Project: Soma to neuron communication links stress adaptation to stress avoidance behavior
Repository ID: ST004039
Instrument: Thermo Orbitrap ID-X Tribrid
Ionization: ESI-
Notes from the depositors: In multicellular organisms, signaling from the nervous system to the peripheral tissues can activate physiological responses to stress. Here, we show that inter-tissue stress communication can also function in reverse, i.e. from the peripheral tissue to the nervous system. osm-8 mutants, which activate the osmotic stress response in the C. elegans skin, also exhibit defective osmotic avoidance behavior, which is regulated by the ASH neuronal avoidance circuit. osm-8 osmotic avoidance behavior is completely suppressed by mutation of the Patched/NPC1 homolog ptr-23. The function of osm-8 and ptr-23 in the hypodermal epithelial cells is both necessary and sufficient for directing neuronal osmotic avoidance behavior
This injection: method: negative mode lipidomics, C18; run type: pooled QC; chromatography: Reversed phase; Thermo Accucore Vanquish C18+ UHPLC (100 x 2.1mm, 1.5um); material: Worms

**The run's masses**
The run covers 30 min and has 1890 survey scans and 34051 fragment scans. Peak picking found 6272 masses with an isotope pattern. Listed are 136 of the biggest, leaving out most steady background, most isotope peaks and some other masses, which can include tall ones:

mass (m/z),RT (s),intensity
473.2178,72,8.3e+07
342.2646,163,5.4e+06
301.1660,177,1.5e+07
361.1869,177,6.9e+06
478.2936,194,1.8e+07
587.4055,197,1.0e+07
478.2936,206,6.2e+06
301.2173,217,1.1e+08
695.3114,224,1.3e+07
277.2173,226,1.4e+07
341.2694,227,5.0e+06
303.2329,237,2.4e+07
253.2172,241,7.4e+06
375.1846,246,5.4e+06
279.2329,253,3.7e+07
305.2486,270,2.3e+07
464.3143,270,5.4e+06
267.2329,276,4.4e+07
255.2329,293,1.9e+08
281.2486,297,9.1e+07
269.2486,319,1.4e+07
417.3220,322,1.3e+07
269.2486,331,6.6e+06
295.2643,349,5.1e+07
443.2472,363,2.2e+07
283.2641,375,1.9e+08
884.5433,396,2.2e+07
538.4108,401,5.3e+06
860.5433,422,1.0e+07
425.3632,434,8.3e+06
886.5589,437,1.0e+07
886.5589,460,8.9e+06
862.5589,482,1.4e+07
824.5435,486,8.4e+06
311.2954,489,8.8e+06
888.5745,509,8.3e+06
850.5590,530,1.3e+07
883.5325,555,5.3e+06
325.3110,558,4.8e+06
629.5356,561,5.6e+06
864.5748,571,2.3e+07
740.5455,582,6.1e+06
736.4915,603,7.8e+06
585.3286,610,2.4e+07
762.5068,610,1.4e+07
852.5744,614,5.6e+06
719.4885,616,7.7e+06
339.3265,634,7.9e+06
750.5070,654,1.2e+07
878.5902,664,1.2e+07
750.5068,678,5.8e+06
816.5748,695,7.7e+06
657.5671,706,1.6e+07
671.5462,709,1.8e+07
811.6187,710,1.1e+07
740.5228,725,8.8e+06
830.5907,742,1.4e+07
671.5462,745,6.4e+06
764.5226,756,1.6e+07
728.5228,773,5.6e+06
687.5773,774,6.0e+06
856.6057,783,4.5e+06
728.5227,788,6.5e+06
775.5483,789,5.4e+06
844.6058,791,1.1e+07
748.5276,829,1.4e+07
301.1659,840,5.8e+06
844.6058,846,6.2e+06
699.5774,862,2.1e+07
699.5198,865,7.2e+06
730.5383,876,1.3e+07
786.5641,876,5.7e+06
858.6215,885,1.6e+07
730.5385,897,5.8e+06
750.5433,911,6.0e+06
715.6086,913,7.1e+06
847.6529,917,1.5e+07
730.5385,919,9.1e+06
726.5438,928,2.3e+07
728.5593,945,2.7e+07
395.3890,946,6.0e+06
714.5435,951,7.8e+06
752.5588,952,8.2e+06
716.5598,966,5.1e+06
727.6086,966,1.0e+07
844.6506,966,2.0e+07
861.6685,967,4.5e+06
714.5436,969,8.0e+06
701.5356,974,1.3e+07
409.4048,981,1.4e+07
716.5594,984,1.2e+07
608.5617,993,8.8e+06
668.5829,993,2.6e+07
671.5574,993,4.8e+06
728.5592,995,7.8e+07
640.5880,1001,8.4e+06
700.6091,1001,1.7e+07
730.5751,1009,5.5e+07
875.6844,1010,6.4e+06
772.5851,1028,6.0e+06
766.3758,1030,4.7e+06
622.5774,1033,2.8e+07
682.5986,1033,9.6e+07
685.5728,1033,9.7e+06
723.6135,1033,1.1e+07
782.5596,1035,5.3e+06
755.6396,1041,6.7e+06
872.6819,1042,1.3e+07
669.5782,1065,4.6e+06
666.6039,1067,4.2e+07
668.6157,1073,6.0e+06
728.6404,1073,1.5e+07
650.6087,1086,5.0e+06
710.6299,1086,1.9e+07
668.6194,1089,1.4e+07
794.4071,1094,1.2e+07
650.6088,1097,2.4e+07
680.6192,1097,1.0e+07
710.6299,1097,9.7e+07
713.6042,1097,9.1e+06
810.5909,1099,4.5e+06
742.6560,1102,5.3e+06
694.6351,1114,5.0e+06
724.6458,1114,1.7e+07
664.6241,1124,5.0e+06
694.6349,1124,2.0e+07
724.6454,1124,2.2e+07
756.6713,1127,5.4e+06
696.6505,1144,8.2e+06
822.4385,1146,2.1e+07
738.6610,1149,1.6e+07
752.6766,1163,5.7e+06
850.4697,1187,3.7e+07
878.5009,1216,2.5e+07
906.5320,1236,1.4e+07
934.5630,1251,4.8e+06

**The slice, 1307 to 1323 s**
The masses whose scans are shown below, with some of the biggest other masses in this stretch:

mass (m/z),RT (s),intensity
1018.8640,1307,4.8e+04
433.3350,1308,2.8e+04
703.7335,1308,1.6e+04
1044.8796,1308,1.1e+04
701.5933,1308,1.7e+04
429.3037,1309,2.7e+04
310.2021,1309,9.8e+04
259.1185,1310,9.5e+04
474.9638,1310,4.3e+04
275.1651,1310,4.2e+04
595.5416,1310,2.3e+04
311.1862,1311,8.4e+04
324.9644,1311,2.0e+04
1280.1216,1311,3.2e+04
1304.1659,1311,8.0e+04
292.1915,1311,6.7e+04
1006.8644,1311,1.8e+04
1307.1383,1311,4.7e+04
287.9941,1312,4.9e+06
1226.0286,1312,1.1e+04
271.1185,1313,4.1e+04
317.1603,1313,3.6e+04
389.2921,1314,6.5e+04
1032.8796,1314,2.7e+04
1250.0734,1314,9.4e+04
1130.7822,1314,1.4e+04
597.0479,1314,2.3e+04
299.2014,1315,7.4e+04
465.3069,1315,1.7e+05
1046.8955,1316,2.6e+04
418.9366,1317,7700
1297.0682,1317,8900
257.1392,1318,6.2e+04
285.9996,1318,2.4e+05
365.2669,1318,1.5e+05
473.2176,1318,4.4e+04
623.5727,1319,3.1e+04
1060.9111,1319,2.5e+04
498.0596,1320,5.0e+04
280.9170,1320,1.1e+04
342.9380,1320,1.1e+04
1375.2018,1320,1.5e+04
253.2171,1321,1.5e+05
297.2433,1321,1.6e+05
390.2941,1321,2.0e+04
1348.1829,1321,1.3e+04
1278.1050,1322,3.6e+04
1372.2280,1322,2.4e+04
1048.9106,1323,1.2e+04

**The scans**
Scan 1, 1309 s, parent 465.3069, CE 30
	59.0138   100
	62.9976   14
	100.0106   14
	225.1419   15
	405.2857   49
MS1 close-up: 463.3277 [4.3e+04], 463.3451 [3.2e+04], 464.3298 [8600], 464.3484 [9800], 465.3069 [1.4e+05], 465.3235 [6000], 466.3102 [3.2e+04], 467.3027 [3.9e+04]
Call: Precursor loses C2H4O2 to 405.2857. Ranked ion formulas (unconfirmed): C23H45O9-, score 0.12. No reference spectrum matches.

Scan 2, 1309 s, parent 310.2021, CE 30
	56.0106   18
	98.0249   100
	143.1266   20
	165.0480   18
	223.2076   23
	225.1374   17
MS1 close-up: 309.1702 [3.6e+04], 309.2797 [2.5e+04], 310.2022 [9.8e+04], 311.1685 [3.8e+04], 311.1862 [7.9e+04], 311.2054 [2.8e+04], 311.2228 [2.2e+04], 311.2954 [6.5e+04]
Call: Best ion formula, uncertain: C17H28NO4-. A better scan would help confirm this.
Peaks: 225.1374 = C12H19NO3-•; 223.2076 = C15H27O- loss of C2HNO3; 98.0249 = C4H4NO2-

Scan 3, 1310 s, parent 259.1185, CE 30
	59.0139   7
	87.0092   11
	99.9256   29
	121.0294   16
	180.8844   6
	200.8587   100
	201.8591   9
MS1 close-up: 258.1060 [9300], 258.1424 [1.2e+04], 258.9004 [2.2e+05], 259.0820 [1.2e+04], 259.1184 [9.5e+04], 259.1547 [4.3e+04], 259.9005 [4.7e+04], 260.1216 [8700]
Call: Reads as inorganic or metal-containing ion. The spectrum may be mixed.

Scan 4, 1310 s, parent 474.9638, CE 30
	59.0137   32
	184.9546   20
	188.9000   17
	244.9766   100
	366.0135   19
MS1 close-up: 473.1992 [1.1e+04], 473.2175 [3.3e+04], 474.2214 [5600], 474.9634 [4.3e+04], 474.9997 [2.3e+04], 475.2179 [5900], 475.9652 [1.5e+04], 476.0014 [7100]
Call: Reads as inorganic or metal-containing ion.

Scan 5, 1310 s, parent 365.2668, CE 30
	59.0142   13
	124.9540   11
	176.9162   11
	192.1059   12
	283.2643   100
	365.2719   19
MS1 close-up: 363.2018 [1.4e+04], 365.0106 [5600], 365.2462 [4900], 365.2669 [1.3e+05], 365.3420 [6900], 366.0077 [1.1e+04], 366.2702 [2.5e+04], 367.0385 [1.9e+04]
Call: Best ion formula, uncertain: C20H38NaO4-. This ion alone may not settle the call.
Peaks: 283.2643 = C18H35O2- loss of C2H3NaO2; 59.0142 = C2H3O2-

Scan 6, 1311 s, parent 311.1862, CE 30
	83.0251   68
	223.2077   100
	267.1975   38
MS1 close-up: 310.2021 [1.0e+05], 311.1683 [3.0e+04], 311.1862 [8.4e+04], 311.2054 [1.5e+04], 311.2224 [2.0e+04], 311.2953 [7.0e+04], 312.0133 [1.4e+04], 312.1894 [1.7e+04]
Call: Best ion formula, uncertain: C17H27O5-. The spectrum may be mixed.

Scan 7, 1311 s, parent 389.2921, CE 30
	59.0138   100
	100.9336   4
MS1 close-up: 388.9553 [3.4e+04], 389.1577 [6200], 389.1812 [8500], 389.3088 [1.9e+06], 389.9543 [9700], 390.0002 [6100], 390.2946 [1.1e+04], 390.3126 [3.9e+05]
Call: Ranked ion formulas (unconfirmed): C22H37N4O2-, score 0.25. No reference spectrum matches. The spectrum may be mixed.

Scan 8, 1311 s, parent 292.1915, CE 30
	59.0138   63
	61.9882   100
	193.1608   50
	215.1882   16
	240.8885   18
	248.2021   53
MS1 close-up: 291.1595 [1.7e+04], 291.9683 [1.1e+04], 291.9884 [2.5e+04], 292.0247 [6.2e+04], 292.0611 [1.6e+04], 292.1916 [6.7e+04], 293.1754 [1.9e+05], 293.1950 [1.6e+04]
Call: Best ion formula, uncertain: C17H26NO3-. This ion alone may not settle the call. The spectrum may be mixed.
Peaks: 248.2021 = C16H26NO- loss of CO2; 59.0138 = C2H3O2-

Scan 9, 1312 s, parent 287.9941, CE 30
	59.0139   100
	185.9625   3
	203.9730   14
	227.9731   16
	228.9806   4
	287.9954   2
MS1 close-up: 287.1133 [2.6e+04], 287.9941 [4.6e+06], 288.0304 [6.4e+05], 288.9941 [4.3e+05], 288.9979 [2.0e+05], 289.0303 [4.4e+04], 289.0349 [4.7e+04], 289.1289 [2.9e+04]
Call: Precursor loses C2H4O2 to 227.9731. Ranked ion formulas (unconfirmed): C8H8N3O5P2-, score 0.67. Top candidate: [M-H]- of C8H9N3O5P2. If C8H8N3O5P2-: fragments: 227.9731 C6H4N3O3P2-, 203.9730 C4H4N3O3P2-, 59.0139 C2H3O2-. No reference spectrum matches.

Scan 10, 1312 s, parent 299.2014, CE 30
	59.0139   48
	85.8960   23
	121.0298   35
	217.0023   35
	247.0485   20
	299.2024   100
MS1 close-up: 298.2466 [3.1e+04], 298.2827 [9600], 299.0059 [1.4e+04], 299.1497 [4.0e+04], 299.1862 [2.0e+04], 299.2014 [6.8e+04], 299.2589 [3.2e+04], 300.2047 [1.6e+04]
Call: Ion C20H27O2-, likely [M-H]- of C20H28O2; structure open. A better scan would help confirm this. The spectrum may be mixed.
Peaks: 299.2024 = precursor; 121.0298 = C7H5O2- loss of C13H22; 59.0139 = C2H3O2-

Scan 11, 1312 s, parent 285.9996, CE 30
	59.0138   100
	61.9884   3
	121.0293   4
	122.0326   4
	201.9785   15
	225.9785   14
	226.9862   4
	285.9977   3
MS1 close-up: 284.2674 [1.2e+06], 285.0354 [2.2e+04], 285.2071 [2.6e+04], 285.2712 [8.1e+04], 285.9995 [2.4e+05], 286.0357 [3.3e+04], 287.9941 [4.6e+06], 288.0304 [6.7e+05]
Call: Precursor loses C2H4O2 to 225.9785. Ranked ion formulas (unconfirmed): C6H10ClN3O6P-, score 0.24; C7H10Cl2N3O5-, score 0.15; C5H10N3O7P2-, score 0.13. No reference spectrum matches.

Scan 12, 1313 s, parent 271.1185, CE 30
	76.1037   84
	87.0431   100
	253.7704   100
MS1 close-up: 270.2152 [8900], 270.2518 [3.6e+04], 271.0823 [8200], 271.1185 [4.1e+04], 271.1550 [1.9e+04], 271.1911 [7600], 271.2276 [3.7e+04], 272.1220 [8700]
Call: Best ion formula, uncertain: C13H19O6-. A better scan would help confirm this. Much of the strong signal is not assigned to this ion. The spectrum may be mixed.

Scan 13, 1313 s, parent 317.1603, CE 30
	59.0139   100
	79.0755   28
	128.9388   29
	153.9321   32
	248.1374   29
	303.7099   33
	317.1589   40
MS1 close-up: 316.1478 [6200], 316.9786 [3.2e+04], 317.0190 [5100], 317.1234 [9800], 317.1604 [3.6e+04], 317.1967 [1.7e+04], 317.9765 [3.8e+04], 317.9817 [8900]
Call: Best ion formula, uncertain: C15H25O7-. A better scan would help confirm this. The spectrum may be mixed.

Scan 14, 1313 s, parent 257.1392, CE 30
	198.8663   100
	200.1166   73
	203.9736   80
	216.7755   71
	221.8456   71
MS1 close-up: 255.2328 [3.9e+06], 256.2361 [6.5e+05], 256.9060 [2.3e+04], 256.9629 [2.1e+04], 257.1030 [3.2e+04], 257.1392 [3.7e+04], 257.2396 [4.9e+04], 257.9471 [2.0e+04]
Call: Best ion formula, uncertain: C13H21O5-. This ion alone may not settle the call. The spectrum may be mixed.

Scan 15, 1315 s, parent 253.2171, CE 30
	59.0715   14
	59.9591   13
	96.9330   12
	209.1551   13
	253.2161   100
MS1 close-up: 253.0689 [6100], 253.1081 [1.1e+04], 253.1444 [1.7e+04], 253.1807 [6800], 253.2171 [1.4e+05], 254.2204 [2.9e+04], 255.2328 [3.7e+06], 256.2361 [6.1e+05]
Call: Best ion formula, uncertain: C16H29O2-. A better scan would help confirm this.

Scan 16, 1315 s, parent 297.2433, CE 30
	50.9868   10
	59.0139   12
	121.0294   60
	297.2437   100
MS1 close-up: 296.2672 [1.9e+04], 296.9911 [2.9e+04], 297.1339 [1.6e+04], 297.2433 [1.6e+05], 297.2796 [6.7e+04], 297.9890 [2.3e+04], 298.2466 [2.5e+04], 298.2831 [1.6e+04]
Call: Ion formula C18H33O3-; adduct and structure open. The spectrum may be mixed.

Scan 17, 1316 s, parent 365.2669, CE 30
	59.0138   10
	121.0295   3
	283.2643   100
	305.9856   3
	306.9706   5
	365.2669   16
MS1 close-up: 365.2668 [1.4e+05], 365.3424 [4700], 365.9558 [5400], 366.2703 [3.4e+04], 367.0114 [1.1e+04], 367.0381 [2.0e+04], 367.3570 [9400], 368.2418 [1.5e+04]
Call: Best ion formula, uncertain: C20H38NaO4-. This ion alone may not settle the call.
Peaks: 365.2669 = precursor; 283.2643 = C18H35O2- loss of C2H3NaO2; 59.0138 = C2H3O2-

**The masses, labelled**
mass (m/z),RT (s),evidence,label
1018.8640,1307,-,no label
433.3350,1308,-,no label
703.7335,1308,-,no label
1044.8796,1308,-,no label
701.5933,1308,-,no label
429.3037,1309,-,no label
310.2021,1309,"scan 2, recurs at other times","tentatively C17H28NO4- (perhaps background, or a peak's tail)"
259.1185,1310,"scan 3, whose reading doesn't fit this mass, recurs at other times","no label (perhaps background, or a peak's tail)"
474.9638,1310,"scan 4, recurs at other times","probably an inorganic or metal-containing ion (perhaps background, or a peak's tail)"
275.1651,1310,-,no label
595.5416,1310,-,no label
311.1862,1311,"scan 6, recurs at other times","tentatively C17H27O5- (the spectrum may be mixed) (perhaps background, or a peak's tail)"
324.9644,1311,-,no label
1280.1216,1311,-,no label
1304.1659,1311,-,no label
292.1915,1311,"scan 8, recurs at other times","tentatively C17H26NO3- (the spectrum may be mixed) (perhaps background, or a peak's tail)"
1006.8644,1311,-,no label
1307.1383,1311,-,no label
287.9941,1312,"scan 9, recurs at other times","no label (perhaps background, or a peak's tail)"
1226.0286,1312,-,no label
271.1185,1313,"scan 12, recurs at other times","tentatively C13H19O6- (the spectrum may be mixed) (perhaps background, or a peak's tail)"
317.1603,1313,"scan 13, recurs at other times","tentatively C15H25O7- (the spectrum may be mixed) (perhaps background, or a peak's tail)"
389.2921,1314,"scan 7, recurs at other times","no label (perhaps background, or a peak's tail)"
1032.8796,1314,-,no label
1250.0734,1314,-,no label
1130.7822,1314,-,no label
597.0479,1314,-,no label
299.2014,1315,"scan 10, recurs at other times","probably C20H28O2 [M-H]- (the spectrum may be mixed) (perhaps background, or a peak's tail)"
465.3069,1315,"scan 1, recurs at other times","no label (perhaps background, or a peak's tail)"
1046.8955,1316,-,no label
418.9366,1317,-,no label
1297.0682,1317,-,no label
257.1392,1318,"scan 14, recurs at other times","tentatively C13H21O5- (the spectrum may be mixed) (perhaps background, or a peak's tail)"
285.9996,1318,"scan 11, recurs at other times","no label (perhaps background, or a peak's tail)"
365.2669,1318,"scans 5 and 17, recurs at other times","tentatively C20H38NaO4- (perhaps background, or a peak's tail)"
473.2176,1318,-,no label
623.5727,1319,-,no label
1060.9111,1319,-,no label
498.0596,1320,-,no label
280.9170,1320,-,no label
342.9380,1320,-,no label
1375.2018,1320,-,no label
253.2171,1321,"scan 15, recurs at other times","tentatively C16H29O2- (perhaps background, or a peak's tail)"
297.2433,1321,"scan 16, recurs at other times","probably C18H33O3- (the spectrum may be mixed) (perhaps background, or a peak's tail)"
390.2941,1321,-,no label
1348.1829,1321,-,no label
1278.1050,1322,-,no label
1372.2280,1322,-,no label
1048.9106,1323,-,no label